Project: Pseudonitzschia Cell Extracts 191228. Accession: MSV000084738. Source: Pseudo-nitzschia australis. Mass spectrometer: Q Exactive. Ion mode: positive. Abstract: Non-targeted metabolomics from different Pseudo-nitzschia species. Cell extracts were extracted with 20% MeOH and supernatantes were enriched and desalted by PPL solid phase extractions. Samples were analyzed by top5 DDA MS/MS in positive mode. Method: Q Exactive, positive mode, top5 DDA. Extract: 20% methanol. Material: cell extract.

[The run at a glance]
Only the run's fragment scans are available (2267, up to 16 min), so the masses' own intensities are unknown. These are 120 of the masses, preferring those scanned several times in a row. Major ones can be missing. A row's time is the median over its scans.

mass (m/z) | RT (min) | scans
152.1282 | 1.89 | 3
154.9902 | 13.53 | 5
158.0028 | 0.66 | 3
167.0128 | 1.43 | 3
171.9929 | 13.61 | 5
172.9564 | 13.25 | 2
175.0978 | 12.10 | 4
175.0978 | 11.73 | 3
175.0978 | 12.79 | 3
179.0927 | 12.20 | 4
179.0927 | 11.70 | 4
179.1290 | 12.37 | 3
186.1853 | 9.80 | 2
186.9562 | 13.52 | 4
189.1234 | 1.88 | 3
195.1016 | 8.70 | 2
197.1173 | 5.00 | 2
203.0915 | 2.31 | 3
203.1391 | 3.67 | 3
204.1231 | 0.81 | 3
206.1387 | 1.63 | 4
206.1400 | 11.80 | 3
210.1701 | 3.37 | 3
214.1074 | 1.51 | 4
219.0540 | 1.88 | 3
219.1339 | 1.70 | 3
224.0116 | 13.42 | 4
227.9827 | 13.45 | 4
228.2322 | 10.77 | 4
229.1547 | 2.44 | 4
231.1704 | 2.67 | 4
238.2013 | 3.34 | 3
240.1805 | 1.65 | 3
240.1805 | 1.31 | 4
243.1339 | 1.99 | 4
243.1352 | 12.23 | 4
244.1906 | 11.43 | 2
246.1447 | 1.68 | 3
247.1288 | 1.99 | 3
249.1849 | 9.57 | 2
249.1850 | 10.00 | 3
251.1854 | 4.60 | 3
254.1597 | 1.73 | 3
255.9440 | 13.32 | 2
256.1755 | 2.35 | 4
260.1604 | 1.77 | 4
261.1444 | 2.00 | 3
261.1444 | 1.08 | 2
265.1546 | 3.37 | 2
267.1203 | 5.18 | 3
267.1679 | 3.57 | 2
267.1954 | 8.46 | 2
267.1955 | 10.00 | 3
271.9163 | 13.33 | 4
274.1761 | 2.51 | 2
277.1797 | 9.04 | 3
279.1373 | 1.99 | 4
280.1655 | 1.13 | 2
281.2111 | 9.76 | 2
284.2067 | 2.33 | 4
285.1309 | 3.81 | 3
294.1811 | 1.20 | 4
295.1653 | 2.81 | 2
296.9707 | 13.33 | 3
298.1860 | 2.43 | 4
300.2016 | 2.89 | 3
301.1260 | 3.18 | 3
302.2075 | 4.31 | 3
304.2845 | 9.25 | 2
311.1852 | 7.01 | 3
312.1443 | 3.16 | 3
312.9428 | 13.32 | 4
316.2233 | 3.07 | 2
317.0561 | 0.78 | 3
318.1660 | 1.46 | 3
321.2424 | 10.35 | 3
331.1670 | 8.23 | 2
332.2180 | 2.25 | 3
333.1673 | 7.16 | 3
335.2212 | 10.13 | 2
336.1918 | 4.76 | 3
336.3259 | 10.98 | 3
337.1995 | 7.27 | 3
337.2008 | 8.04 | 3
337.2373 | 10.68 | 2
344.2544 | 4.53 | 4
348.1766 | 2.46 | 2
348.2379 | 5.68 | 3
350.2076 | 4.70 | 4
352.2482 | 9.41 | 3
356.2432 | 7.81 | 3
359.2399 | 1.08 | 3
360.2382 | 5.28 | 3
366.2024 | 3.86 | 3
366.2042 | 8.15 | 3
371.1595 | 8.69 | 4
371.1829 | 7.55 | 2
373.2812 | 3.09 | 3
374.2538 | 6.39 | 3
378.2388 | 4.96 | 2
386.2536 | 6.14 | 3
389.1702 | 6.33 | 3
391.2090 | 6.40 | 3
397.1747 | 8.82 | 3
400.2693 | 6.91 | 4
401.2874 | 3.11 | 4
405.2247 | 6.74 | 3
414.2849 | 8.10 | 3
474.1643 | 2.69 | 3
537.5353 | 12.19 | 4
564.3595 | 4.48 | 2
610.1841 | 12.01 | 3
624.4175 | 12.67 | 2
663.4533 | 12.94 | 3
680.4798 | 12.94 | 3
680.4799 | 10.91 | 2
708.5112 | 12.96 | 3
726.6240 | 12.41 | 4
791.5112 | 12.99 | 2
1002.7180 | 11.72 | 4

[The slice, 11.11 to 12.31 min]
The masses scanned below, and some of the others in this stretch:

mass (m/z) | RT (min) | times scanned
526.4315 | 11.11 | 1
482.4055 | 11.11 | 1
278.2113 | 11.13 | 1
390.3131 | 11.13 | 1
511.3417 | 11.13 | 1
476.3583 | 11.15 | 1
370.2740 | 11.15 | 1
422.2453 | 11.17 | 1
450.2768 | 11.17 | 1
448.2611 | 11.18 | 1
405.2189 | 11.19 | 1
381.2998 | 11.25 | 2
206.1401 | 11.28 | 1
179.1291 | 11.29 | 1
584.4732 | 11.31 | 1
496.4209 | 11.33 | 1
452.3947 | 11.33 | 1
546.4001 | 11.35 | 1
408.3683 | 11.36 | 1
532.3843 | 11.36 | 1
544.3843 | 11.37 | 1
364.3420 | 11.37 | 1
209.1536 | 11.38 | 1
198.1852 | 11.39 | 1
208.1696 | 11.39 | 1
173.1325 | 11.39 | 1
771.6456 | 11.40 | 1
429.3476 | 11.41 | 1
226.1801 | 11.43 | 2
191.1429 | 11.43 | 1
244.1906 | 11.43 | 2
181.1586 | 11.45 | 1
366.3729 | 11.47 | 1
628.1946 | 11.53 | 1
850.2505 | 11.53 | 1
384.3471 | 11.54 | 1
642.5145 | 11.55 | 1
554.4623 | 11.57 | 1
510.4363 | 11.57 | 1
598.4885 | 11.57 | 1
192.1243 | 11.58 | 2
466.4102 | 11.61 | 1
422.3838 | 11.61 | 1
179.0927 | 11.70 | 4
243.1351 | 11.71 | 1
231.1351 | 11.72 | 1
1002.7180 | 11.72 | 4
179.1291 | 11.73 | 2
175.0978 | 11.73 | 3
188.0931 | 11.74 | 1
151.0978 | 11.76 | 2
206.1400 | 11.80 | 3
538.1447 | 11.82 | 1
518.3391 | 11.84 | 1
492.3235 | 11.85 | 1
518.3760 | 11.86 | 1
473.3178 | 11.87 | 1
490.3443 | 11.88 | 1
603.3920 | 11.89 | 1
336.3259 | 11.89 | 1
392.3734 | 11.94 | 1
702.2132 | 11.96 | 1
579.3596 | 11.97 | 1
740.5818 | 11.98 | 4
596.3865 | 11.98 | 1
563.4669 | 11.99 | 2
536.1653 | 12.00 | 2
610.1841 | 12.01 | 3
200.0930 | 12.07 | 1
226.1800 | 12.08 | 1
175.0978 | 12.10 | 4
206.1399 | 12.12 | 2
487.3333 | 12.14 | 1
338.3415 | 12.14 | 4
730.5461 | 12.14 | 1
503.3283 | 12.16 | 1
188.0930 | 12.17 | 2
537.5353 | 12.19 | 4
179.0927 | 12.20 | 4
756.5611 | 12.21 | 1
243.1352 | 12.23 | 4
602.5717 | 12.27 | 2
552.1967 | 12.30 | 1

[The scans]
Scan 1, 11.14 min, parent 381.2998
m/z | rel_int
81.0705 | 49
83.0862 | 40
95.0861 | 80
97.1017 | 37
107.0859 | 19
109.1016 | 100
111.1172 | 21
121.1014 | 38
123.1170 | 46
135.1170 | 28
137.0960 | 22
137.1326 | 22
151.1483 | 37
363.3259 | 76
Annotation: Ion formula C23H41O4+; adduct and structure open. A better scan would help confirm this. Estimated probability 0.90.
Annotated peaks: 151.1483 = C11H19+; 137.1326 = C10H17+; 137.0960 = C9H13O+; 135.1170 = C10H15+; 123.1170 = C9H15+; 121.1014 = C9H13+; 111.1172 = C8H15+; 109.1016 = C8H13+; 107.0859 = C8H11+; 97.1017 = C7H13+; 95.0861 = C7H11+; 83.0862 = C6H11+; 81.0705 = C6H9+

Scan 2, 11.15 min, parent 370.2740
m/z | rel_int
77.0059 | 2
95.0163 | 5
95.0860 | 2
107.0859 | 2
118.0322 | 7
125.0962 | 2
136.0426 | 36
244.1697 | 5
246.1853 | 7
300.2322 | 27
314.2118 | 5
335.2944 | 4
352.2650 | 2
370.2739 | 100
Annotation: Ion formula probably C24H36NO2+.

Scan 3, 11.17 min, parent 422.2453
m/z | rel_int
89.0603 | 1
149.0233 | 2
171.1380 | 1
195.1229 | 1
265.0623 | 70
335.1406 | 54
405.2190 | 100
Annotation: Ion formula probably C23H37NO4P+. This ion alone may not settle the call. Estimated probability 0.77.
Annotated peaks: 405.2190 = C23H34O4P+ loss of NH3; 335.1406 = C18H24O4P+ loss of C5H13N; 265.0623 = C13H14O4P+

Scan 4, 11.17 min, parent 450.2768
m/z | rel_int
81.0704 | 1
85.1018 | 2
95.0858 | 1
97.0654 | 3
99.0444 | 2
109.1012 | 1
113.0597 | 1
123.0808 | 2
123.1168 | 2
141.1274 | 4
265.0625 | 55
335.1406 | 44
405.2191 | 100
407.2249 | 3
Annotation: Mass differences fit C2H7N to 405.2191. Tentative formulas, best first: C25H41NO4P+ 0.38. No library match.

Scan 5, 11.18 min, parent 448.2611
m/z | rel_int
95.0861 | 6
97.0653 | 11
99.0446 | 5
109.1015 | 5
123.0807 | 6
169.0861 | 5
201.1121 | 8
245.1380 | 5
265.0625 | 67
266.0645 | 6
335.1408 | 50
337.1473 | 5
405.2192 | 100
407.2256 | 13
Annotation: Tentative formulas, best first: C25H39NO4P+ 0.75. If right, neutral C25H38NO4P, [M+H]+. Assuming C25H39NO4P+: fragments: 405.2192 C23H34O4P+, 335.1408 C18H24O4P+, 265.0625 C13H14O4P+, 123.0807 C8H11O+, 109.1015 C8H13+, 97.0653 C6H9O+, 95.0861 C7H11+. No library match.

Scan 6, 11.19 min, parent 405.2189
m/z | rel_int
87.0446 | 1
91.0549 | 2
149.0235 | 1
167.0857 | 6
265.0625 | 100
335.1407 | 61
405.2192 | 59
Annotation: Likely formula C23H33O4P ([M+H]+, ion C23H34O4P+). Estimated probability 0.79. Class: Organic phosphoric acids and derivatives.
Annotated peaks: 405.2192 = C23H34O4P+ (precursor); 335.1407 = C18H24O4P+ loss of C5H10; 265.0625 = C13H14O4P+; 167.0857 = C13H11+
Structure candidates for C23H33O4P [M+H]+, most likely first: CCC(C)(C)c1ccc(OP(=O)(OC)Oc2ccc(C(C)(C)CC)cc2)cc1 (in silico): 0.18; something else: 0.82

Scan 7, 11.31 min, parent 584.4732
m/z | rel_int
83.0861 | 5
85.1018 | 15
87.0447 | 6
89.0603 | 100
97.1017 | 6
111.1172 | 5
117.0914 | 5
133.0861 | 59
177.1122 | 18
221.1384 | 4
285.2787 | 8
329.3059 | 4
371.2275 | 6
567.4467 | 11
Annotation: Tentatively CCCCCCCCCCCCCCOCCOCCOCCOCCOCCOCCOCCOCCO or a related isomer (C30H62O9, [M+NH4]+). Estimated probability 0.65. Class: Organooxygen compounds.
Annotated peaks: 567.4467 = C30H63O9+ loss of NH3; 371.2275 = C16H35O9+; 285.2787 = C18H37O2+; 177.1122 = C8H17O4+; 133.0861 = C6H13O3+; 117.0914 = C6H13O2+; 111.1172 = C8H15+; 97.1017 = C7H13+; 89.0603 = C4H9O2+; 87.0447 = C4H7O2+; 85.1018 = C6H13+; 83.0861 = C6H11+

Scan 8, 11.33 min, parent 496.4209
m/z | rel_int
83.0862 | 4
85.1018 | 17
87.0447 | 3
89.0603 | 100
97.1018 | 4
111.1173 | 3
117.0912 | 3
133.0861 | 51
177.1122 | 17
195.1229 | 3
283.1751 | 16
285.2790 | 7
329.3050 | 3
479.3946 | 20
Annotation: Tentatively 3,6,9,12,15,18-Hexaoxadotriacontan-1-ol, CCCCCCCCCCCCCCOCCOCCOCCOCCOCCOCCO or a related isomer (C26H54O7, [M+NH4]+). Estimated probability 0.59. Class: Organooxygen compounds.
Annotated peaks: 479.3946 = C26H55O7+ loss of NH3; 283.1751 = C12H27O7+; 97.1018 = C7H13+; 85.1018 = C6H13+; 83.0862 = C6H11+

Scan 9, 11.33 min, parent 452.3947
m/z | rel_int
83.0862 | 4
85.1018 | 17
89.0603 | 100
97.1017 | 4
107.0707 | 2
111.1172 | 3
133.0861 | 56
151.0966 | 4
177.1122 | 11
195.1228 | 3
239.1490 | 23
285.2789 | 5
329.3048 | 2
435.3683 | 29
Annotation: Likely CCCCCCCCCCCCCCOCCOCCOCCOCCOCCO or a close isomer (C24H50O6, [M+NH4]+). Estimated probability 0.73.
Annotated peaks: 435.3683 = C24H51O6+ loss of NH3; 239.1490 = C10H23O6+; 151.0966 = C6H15O4+; 97.1017 = C7H13+; 85.1018 = C6H13+

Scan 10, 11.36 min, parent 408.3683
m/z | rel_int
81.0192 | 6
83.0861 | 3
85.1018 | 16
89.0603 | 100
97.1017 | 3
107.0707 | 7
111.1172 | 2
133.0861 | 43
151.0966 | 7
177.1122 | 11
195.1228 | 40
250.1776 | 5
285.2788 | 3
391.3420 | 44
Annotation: Tentatively 2-[2-[2-(2-tetradecoxyethoxy)ethoxy]ethoxy]ethanol, CCCCCCCCCCCCCCOCCOCCOCCOCCO or a related isomer (C22H46O5, [M+NH4]+). Estimated probability 0.68.
Annotated peaks: 391.3420 = C22H47O5+ loss of NH3; 195.1228 = C8H19O5+; 151.0966 = C6H15O4+; 107.0707 = C4H11O3+; 85.1018 = C6H13+

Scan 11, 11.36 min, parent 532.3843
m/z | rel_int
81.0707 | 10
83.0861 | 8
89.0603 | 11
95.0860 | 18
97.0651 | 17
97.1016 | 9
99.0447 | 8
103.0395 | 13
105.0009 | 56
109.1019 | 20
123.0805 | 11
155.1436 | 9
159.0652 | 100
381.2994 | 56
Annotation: Ion formula probably C28H54NO8+. Estimated probability 0.58.
Annotated peaks: 159.0652 = C7H11O4+; 155.1436 = C10H19O+; 123.0805 = C8H11O+; 109.1019 = C8H13+; 103.0395 = C4H7O3+; 99.0447 = C5H7O2+; 97.1016 = C7H13+; 97.0651 = C6H9O+; 95.0860 = C7H11+; 83.0861 = C6H11+; 81.0707 = C6H9+

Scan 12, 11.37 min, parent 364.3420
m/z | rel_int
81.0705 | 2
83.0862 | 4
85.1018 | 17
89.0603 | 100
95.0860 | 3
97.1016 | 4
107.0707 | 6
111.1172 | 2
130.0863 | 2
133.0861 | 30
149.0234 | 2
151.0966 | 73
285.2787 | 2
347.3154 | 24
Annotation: Tentatively 2-[2-(2-tetradecoxyethoxy)ethoxy]ethanol, CCCCCCCCCCCCCCOCCOCCOCCO or a related isomer (C20H42O4, [M+NH4]+). Estimated probability 0.61.
Annotated peaks: 347.3154 = C20H43O4+ loss of NH3; 151.0966 = C6H15O4+; 107.0707 = C4H11O3+; 85.1018 = C6H13+

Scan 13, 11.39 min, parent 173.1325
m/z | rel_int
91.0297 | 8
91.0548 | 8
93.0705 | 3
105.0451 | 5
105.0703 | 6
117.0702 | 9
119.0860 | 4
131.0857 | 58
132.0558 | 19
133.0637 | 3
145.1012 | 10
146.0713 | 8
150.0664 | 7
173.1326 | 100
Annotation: Ion formula probably C13H17+. Estimated probability 0.87.
Annotated peaks: 173.1326 = C13H17+ (precursor); 145.1012 = C11H13+ loss of C2H4; 131.0857 = C10H11+ loss of C3H6; 119.0860 = C9H11+ loss of C4H6; 117.0702 = C9H9+ loss of C4H8; 105.0703 = C8H9+ loss of C5H8; 93.0705 = C7H9+ loss of C6H8; 91.0548 = C7H7+ loss of C6H10

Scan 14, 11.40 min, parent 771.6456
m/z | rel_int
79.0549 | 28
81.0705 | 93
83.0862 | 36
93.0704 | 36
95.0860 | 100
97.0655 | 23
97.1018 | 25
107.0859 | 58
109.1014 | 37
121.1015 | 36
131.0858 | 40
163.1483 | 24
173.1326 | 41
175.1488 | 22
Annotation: Fragments with one fitting formula: 173.1326 C13H17+, 163.1483 C12H19+, 131.0858 C10H11+, 121.1015 C9H13+, 109.1014 C8H13+, 107.0859 C8H11+, 97.1018 C7H13+, 97.0655 C6H9O+, 95.0860 C7H11+, 93.0704 C7H9+, 83.0862 C6H11+, 81.0705 C6H9+. No formula scored well. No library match.

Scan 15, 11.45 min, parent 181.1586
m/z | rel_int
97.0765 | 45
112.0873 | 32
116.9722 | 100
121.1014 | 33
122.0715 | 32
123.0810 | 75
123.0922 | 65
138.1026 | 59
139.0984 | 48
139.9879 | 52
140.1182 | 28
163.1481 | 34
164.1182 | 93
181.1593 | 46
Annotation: Mass differences fit H2O to 163.1481. Fragments with one fitting formula: 163.1481 C12H19+, 140.1182 C7H14N3+, 138.1026 C7H12N3+, 123.0922 C7H11N2+, 123.0810 C8H11O+, 121.1014 C9H13+, 112.0873 C5H10N3+. No formula scored well. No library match.

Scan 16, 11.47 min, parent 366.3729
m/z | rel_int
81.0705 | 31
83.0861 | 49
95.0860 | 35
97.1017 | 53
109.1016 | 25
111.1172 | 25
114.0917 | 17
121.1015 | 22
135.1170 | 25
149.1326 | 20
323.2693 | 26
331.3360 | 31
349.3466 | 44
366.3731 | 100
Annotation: Likely formula C24H47NO ([M+H]+, ion C24H48NO+). Estimated probability 0.92. Class: Fatty Acyls.
Annotated peaks: 366.3731 = C24H48NO+ (precursor); 349.3466 = C24H45O+ loss of NH3; 331.3360 = C24H43+ loss of H2O + NH3; 149.1326 = C11H17+; 135.1170 = C10H15+; 121.1015 = C9H13+; 114.0917 = C6H12NO+; 111.1172 = C8H15+; 109.1016 = C8H13+; 97.1017 = C7H13+; 95.0860 = C7H11+; 83.0861 = C6H11+; 81.0705 = C6H9+

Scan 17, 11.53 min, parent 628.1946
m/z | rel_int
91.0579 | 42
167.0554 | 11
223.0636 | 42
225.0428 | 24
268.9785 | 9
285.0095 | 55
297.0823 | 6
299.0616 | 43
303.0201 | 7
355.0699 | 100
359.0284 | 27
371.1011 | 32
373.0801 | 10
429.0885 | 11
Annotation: Likely siloxane background ion. Estimated probability 0.95.

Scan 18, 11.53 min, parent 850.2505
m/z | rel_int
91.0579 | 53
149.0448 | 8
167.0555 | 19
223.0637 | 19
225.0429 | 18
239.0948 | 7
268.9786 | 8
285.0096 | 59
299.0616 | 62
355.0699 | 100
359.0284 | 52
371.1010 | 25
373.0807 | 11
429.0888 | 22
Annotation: Likely siloxane background ion. Estimated probability 0.95.

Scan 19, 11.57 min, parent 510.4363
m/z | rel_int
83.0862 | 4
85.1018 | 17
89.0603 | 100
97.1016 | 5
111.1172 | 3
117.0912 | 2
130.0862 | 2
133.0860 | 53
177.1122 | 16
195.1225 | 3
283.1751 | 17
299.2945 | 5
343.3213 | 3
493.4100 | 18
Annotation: Tentatively CCCCCCCCCCCCCCCOCCOCCOCCOCCOCCOCCO or a related isomer (C27H56O7, [M+NH4]+). Estimated probability 0.51. Class: Organooxygen compounds.
Annotated peaks: 493.4100 = C27H57O7+ loss of NH3; 283.1751 = C12H27O7+; 97.1016 = C7H13+; 85.1018 = C6H13+

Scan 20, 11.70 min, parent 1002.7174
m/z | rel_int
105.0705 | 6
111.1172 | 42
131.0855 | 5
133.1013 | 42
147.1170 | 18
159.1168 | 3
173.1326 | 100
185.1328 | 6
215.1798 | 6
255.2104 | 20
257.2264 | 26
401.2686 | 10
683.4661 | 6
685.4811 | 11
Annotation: Fragments with one fitting formula: 173.1326 C13H17+, 147.1170 C11H15+, 133.1013 C10H13+, 111.1172 C8H15+, 105.0705 C8H9+. No formula scored well. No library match.

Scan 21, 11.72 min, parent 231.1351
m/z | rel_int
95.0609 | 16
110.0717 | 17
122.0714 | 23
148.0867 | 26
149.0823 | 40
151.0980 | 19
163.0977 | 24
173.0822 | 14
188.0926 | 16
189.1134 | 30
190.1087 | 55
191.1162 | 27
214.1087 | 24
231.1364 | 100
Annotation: Ion formula C11H15N6+; adduct and structure open. This ion alone may not settle the call. Estimated probability 0.97.
Annotated peaks: 231.1364 = C11H15N6+ (precursor); 214.1087 = C11H12N5+ loss of NH3; 191.1162 = C9H13N5+•; 190.1087 = C9H12N5+ loss of C2H3N; 189.1134 = C10H13N4+ loss of CH2N2; 188.0926 = C9H10N5+ loss of C2H5N; 173.0822 = C9H9N4+ loss of C2H6N2; 163.0977 = C8H11N4+ loss of C3H4N2; 151.0980 = C7H11N4+ loss of C4H4N2; 149.0823 = C7H9N4+ loss of C4H6N2; 148.0867 = C8H10N3+ loss of C3H5N3; 122.0714 = C6H8N3+; 110.0717 = C5H8N3+; 95.0609 = C5H7N2+

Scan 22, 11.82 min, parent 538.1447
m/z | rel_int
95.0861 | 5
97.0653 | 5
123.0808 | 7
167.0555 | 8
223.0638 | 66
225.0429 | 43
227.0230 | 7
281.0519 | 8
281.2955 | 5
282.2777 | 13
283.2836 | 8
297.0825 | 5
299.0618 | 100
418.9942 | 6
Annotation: Likely siloxane background ion. Estimated probability 0.95.

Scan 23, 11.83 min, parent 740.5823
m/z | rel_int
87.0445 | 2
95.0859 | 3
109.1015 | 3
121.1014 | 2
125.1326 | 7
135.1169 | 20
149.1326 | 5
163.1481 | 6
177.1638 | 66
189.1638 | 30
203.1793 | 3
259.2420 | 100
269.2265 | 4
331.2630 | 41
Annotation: Likely formula C46H74O6 ([M+NH4]+, ion C46H78NO6+). Estimated probability 0.82.
Annotated peaks: 331.2630 = C22H35O2+; 259.2420 = C19H31+; 189.1638 = C14H21+; 177.1638 = C13H21+; 163.1481 = C12H19+; 149.1326 = C11H17+; 135.1169 = C10H15+; 125.1326 = C9H17+
Structure candidates for C46H74O6 [M+NH4]+, most likely first: CC(C)C1CCC2C(=CCC3C(C)(C(=O)OCCOCCOCCOC(=O)C4(C)CCCC5(C)C6CCC(C(C)C)CC6=CCC45)CCCC23C)C1 (in silico): 0.11; something else: 0.89

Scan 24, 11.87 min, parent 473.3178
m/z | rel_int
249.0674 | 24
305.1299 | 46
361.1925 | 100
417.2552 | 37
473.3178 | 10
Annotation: Likely formula C29H45O3P ([M+H]+, ion C29H46O3P+). Estimated probability 0.93.
Annotated peaks: 473.3178 = C29H46O3P+ (precursor); 417.2552 = C25H38O3P+ loss of C4H8; 361.1925 = C21H30O3P+; 305.1299 = C17H22O3P+; 249.0674 = C13H14O3P+
Structure candidates for C29H45O3P [M+H]+, most likely first: CC(C)(C)c1ccc(OP(C)(=O)Oc2ccc(C(C)(C)C)cc2C(C)(C)C)c(C(C)(C)C)c1: 0.25; bis(2,4-ditert-butylphenyl) methyl phosphite, COP(Oc1ccc(C(C)(C)C)cc1C(C)(C)C)Oc1ccc(C(C)(C)C)cc1C(C)(C)C: 0.14; Cc1cc(C(C)(C)C)c(OP(O)Oc2ccc(C(C)(C)C)cc2C(C)(C)C)c(C(C)(C)C)c1: 0.11; something else: 0.50

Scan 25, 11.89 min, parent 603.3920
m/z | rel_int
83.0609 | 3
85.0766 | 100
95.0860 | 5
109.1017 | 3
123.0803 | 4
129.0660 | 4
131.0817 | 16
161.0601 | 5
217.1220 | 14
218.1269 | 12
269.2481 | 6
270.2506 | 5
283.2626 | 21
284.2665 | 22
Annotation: Fragments with one fitting formula: 131.0817 C5H11N2O2+, 85.0766 C4H9N2+. No formula scored well. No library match.

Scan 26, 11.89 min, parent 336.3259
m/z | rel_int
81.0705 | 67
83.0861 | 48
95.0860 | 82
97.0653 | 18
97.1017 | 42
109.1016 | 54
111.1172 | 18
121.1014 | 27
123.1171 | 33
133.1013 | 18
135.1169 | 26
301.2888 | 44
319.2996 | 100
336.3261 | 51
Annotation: Likely formula C22H41NO ([M+H]+, ion C22H42NO+). Estimated probability 0.95.
Annotated peaks: 336.3261 = C22H42NO+ (precursor); 319.2996 = C22H39O+ loss of NH3; 301.2888 = C22H37+ loss of H2O + NH3; 135.1169 = C10H15+; 133.1013 = C10H13+; 123.1171 = C9H15+; 121.1014 = C9H13+; 111.1172 = C8H15+; 109.1016 = C8H13+; 97.1017 = C7H13+; 97.0653 = C6H9O+; 95.0860 = C7H11+; 83.0861 = C6H11+; 81.0705 = C6H9+

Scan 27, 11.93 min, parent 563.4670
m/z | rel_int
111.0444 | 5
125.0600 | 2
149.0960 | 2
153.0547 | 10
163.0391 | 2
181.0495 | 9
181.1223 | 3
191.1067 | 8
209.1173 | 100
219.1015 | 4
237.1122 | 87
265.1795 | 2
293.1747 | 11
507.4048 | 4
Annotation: Likely formula C35H62O5 ([M+H]+, ion C35H63O5+). Estimated probability 0.97.
Annotated peaks: 293.1747 = C17H25O4+; 237.1122 = C13H17O4+; 209.1173 = C12H17O3+; 191.1067 = C12H15O2+; 181.0495 = C9H9O4+; 153.0547 = C8H9O3+; 111.0444 = C6H7O2+

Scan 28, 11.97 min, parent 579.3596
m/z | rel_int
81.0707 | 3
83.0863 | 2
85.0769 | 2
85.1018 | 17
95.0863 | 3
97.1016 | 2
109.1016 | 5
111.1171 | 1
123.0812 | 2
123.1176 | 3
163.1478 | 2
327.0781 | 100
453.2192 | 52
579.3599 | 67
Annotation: Likely formula C36H51O4P ([M+H]+, ion C36H52O4P+). Estimated probability 0.95. Class: Organic phosphoric acids and derivatives.
Annotated peaks: 579.3599 = C36H52O4P+ (precursor); 453.2192 = C27H34O4P+; 327.0781 = C18H16O4P+; 109.1016 = C8H13+; 85.1018 = C6H13+
Structure candidates for C36H51O4P [M+H]+, most likely first: bis(4-nonylphenyl) phenyl phosphate, CCCCCCCCCc1ccc(OP(=O)(Oc2ccccc2)Oc2ccc(CCCCCCCCC)cc2)cc1: 0.05; bis(2-nonylphenyl) phenyl phosphate, CCCCCCCCCc1ccccc1OP(=O)(Oc1ccccc1)Oc1ccccc1CCCCCCCCC: 0.05; something else: 0.90

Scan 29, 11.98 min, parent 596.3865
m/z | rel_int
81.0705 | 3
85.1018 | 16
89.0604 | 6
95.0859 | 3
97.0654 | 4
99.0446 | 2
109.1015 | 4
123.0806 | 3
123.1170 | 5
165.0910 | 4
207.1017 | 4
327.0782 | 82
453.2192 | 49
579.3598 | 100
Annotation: Elutes with scan 28, and together they fit one molecule, C36H51O4P, as [M+H]+ there and [M+NH4]+ here. So this ion is probably C36H55NO4P+.
Annotated peaks: 579.3598 = C36H52O4P+ loss of NH3; 453.2192 = C27H34O4P+; 327.0782 = C18H16O4P+; 123.1170 = C9H15+; 109.1015 = C8H13+; 97.0654 = C6H9O+; 85.1018 = C6H13+

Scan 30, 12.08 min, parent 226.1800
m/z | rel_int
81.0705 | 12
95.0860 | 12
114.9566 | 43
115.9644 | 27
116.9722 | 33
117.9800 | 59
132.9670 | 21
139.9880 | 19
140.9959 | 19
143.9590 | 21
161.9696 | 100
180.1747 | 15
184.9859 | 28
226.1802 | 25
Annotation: Ion formula probably C13H24NO2+. The call may need more than this one scan. Some main peaks are unassigned, so the spectrum may be mixed.

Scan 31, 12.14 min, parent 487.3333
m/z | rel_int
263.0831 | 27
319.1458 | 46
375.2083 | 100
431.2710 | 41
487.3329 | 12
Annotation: Likely formula C30H47O3P ([M+H]+, ion C30H48O3P+). Estimated probability 0.98. Class: Benzene and substituted derivatives.
Annotated peaks: 487.3329 = C30H48O3P+ (precursor); 431.2710 = C26H40O3P+ loss of C4H8; 375.2083 = C22H32O3P+; 319.1458 = C18H24O3P+; 263.0831 = C14H16O3P+
Structure candidates for C30H47O3P [M+H]+, most likely first: CCP(=O)(Oc1ccc(C(C)(C)C)cc1C(C)(C)C)Oc1ccc(C(C)(C)C)cc1C(C)(C)C (in silico): 0.08; bis(2,4-ditert-butyl-6-methylphenyl) hydrogen phosphite, Cc1cc(C(C)(C)C)cc(C(C)(C)C)c1OP(O)Oc1c(C)cc(C(C)(C)C)cc1C(C)(C)C: 0.06; bis(2,4-ditert-butylphenyl) ethyl phosphite, CCOP(Oc1ccc(C(C)(C)C)cc1C(C)(C)C)Oc1ccc(C(C)(C)C)cc1C(C)(C)C: 0.04; bis(2,6-ditert-butyl-4-methylphenyl) hydrogen phosphite, Cc1cc(C(C)(C)C)c(OP(O)Oc2c(C(C)(C)C)cc(C)cc2C(C)(C)C)c(C(C)(C)C)c1: 0.04; something else: 0.78

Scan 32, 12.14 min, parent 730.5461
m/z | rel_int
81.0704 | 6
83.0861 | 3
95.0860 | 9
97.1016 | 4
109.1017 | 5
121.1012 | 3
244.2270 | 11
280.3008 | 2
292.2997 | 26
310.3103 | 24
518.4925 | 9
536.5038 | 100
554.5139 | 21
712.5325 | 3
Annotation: Likely formula C40H75NO10 ([M+H]+, ion C40H76NO10+). Estimated probability 0.98. Class: Sphingolipids.
Annotated peaks: 554.5139 = C34H68NO4+; 536.5038 = C34H66NO3+; 518.4925 = C34H64NO2+; 310.3103 = C20H40NO+; 292.2997 = C20H38N+; 244.2270 = C14H30NO2+; 109.1017 = C8H13+; 95.0860 = C7H11+; 81.0704 = C6H9+
Structure candidates for C40H75NO10 [M+H]+, most likely first: CCCCCCC=CCCCCCCCCCC(O)C(COC1OC(C(=O)O)C(O)C(O)C1O)NC(=O)C(O)CCCCCCCCCCCC: 0.45; something else: 0.55

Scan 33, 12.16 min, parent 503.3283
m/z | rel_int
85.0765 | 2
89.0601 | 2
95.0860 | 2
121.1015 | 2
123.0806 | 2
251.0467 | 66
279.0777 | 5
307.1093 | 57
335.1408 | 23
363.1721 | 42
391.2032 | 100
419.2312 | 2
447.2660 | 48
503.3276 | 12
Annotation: Tentatively bis(2,4-ditert-butylphenyl) ethyl phosphate, CCOP(=O)(Oc1ccc(C(C)(C)C)cc1C(C)(C)C)Oc1ccc(C(C)(C)C)cc1C(C)(C)C (C30H47O4P, [M+H]+). Estimated probability 0.64. Class: Organic phosphoric acids and derivatives.
Annotated peaks: 503.3276 = C30H48O4P+ (precursor); 447.2660 = C26H40O4P+ loss of C4H8; 391.2032 = C22H32O4P+; 363.1721 = C20H28O4P+; 335.1408 = C18H24O4P+; 307.1093 = C16H20O4P+; 279.0777 = C14H16O4P+; 251.0467 = C12H12O4P+
Structure candidates for C30H47O4P [M+H]+, most likely first: bis(2,4-ditert-butylphenyl) ethyl phosphate, CCOP(=O)(Oc1ccc(C(C)(C)C)cc1C(C)(C)C)Oc1ccc(C(C)(C)C)cc1C(C)(C)C: 0.64; something else: 0.36

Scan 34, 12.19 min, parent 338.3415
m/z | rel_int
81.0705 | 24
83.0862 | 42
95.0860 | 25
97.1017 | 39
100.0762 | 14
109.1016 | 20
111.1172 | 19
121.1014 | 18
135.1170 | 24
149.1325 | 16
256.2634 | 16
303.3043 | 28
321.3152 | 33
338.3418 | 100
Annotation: Likely formula C22H43NO ([M+H]+, ion C22H44NO+). Estimated probability 0.96.
Annotated peaks: 338.3418 = C22H44NO+ (precursor); 321.3152 = C22H41O+ loss of NH3; 303.3043 = C22H39+ loss of H2O + NH3; 256.2634 = C16H34NO+ loss of C6H10; 149.1325 = C11H17+; 135.1170 = C10H15+; 121.1014 = C9H13+; 111.1172 = C8H15+; 109.1016 = C8H13+; 100.0762 = C5H10NO+; 97.1017 = C7H13+; 95.0860 = C7H11+; 83.0862 = C6H11+; 81.0705 = C6H9+

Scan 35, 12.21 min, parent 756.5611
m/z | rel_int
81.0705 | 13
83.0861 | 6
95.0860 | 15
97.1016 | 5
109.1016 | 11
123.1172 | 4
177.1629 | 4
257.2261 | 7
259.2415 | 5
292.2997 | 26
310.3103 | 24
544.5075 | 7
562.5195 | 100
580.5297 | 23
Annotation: Tentatively CCCCC=CCCCCCCCCC(O)C(=O)NC(COC1OC(C(=O)O)C(O)C(O)C1O)C(O)CCCCCCCCCC=CCCCCCC or a related isomer (C42H77NO10, [M+H]+). Estimated probability 0.52. Class: Sphingolipids.
Annotated peaks: 580.5297 = C36H70NO4+; 562.5195 = C36H68NO3+; 310.3103 = C20H40NO+; 292.2997 = C20H38N+; 257.2261 = C19H29+; 123.1172 = C9H15+; 109.1016 = C8H13+; 97.1016 = C7H13+; 95.0860 = C7H11+; 83.0861 = C6H11+; 81.0705 = C6H9+
Structure candidates for C42H77NO10 [M+H]+, most likely first: CCCCC=CCCCCCCCCC(O)C(=O)NC(COC1OC(C(=O)O)C(O)C(O)C1O)C(O)CCCCCCCCCC=CCCCCCC: 0.20; something else: 0.80

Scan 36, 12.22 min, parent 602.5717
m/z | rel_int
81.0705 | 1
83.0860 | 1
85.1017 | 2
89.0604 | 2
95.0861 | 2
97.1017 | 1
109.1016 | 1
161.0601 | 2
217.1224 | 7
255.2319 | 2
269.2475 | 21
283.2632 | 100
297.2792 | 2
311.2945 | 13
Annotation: Ion formula probably C36H76NO5+. Estimated probability 0.66.
Annotated peaks: 311.2945 = C20H39O2+; 283.2632 = C18H35O2+; 269.2475 = C17H33O2+
Structure candidates for C36H72O5 [M+NH4]+, most likely first: 2-[2-(2-tetradecoxyethoxy)ethoxy]ethyl hexadecanoate, CCCCCCCCCCCCCCCC(=O)OCCOCCOCCOCCCCCCCCCCCCCC: 0.14; something else: 0.86

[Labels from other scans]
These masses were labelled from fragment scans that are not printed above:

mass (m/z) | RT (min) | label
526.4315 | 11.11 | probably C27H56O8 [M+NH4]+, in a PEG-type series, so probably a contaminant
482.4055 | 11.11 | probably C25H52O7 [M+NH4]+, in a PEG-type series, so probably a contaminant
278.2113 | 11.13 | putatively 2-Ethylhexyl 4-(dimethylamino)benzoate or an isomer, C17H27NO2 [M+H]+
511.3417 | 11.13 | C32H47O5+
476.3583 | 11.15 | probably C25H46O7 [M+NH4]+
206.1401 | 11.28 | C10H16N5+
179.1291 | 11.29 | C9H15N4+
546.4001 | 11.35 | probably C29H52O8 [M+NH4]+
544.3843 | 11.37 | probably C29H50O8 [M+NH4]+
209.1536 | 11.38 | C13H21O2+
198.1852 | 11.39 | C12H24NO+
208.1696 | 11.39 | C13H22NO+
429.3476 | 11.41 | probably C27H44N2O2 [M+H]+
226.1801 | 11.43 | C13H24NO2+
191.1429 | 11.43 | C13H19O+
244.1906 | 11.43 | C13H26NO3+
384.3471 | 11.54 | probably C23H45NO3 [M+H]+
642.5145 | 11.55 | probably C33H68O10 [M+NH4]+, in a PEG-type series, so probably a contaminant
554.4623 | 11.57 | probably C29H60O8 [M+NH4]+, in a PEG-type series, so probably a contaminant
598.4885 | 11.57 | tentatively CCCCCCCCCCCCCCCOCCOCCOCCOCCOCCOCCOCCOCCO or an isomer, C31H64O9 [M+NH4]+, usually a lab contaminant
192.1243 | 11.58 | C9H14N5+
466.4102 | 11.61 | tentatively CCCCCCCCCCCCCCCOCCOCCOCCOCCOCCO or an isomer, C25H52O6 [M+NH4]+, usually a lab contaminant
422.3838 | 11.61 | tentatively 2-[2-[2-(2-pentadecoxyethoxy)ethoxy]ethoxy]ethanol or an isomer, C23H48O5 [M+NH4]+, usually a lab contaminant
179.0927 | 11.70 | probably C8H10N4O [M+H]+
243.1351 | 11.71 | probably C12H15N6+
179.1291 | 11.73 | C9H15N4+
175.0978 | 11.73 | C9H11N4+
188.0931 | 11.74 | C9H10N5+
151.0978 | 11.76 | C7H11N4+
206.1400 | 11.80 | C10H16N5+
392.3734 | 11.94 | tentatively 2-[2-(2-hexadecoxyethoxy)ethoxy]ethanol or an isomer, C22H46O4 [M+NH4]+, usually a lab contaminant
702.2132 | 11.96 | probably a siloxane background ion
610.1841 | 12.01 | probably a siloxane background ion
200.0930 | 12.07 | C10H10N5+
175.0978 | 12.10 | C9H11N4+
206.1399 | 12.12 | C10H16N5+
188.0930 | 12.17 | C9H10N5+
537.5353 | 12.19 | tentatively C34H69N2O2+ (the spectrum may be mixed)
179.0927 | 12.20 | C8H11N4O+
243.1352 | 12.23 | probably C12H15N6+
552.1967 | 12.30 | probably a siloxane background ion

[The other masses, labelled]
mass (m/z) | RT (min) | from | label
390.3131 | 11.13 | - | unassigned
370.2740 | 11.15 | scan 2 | tentatively C24H36NO2+
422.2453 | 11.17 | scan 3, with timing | probably [M+NH4]+ of the molecule that gives 405.2189 (C23H33O4P)
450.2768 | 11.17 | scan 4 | unassigned
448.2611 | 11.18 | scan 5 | unassigned
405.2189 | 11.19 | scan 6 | probably C23H33O4P [M+H]+
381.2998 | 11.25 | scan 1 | probably C23H41O4+
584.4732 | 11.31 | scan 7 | tentatively CCCCCCCCCCCCCCOCCOCCOCCOCCOCCOCCOCCOCCO or an isomer, C30H62O9 [M+NH4]+, usually a lab contaminant
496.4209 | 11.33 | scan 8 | tentatively 3,6,9,12,15,18-Hexaoxadotriacontan-1-ol or an isomer, C26H54O7 [M+NH4]+, usually a lab contaminant
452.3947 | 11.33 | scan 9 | likely CCCCCCCCCCCCCCOCCOCCOCCOCCOCCO or an isomer, C24H50O6 [M+NH4]+, usually a lab contaminant
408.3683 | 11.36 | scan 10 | tentatively 2-[2-[2-(2-tetradecoxyethoxy)ethoxy]ethoxy]ethanol or an isomer, C22H46O5 [M+NH4]+, usually a lab contaminant
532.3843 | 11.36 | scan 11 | tentatively C28H54NO8+
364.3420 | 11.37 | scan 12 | tentatively 2-[2-(2-tetradecoxyethoxy)ethoxy]ethanol or an isomer, C20H42O4 [M+NH4]+, usually a lab contaminant
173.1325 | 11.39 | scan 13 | tentatively C13H17+
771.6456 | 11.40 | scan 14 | unassigned
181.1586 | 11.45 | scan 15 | unassigned
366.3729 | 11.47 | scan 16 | probably C24H47NO [M+H]+
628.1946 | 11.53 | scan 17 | probably a siloxane background ion
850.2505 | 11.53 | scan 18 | probably a siloxane background ion
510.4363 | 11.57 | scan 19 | tentatively CCCCCCCCCCCCCCCOCCOCCOCCOCCOCCOCCO or an isomer, C27H56O7 [M+NH4]+, usually a lab contaminant
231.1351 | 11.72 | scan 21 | probably C11H15N6+
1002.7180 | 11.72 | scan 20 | unassigned
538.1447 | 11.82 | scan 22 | probably a siloxane background ion
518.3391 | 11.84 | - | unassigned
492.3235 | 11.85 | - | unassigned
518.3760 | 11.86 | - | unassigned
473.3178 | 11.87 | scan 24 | probably C29H45O3P [M+H]+
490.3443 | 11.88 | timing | probably [M+NH4]+ of the molecule that gives 473.3178 (C29H45O3P)
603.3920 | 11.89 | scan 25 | unassigned
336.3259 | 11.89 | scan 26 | probably C22H41NO [M+H]+
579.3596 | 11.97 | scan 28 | probably C36H51O4P [M+H]+
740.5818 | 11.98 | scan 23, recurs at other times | probably C46H74O6 [M+NH4]+ (perhaps background, or a peak's tail)
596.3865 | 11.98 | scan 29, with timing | probably [M+NH4]+ of the molecule that gives 579.3596 (C36H51O4P)
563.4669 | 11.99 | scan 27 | probably C35H62O5 [M+H]+
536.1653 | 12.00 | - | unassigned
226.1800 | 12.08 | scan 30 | tentatively C13H24NO2+ (the spectrum may be mixed)
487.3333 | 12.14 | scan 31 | probably C30H47O3P [M+H]+
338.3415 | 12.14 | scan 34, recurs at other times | probably C22H43NO [M+H]+ (perhaps background, or a peak's tail)
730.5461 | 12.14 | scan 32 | probably C40H75NO10 [M+H]+
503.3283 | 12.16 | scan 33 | tentatively bis(2,4-ditert-butylphenyl) ethyl phosphate, C30H47O4P [M+H]+, usually a lab contaminant
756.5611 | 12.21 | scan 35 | tentatively CCCCC=CCCCCCCCCC(O)C(=O)NC(COC1OC(C(=O)O)C(O)C(O)C1O)C(O)CCCCCCCCCC=CCCCCCC or an isomer, C42H77NO10 [M+H]+
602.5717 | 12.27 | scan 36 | tentatively C36H76NO5+

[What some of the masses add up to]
- At 11.19 min, 2 masses probably come from one molecule, C23H33O4P: 405.2189 [M+H]+ and 422.2453 [M+NH4]+.
- At 11.87 min, 2 masses probably come from one molecule, C29H45O3P: 473.3178 [M+H]+ and 490.3443 [M+NH4]+.
- At 11.97 min, 2 masses probably come from one molecule, C36H51O4P: 579.3596 [M+H]+ and 596.3865 [M+NH4]+.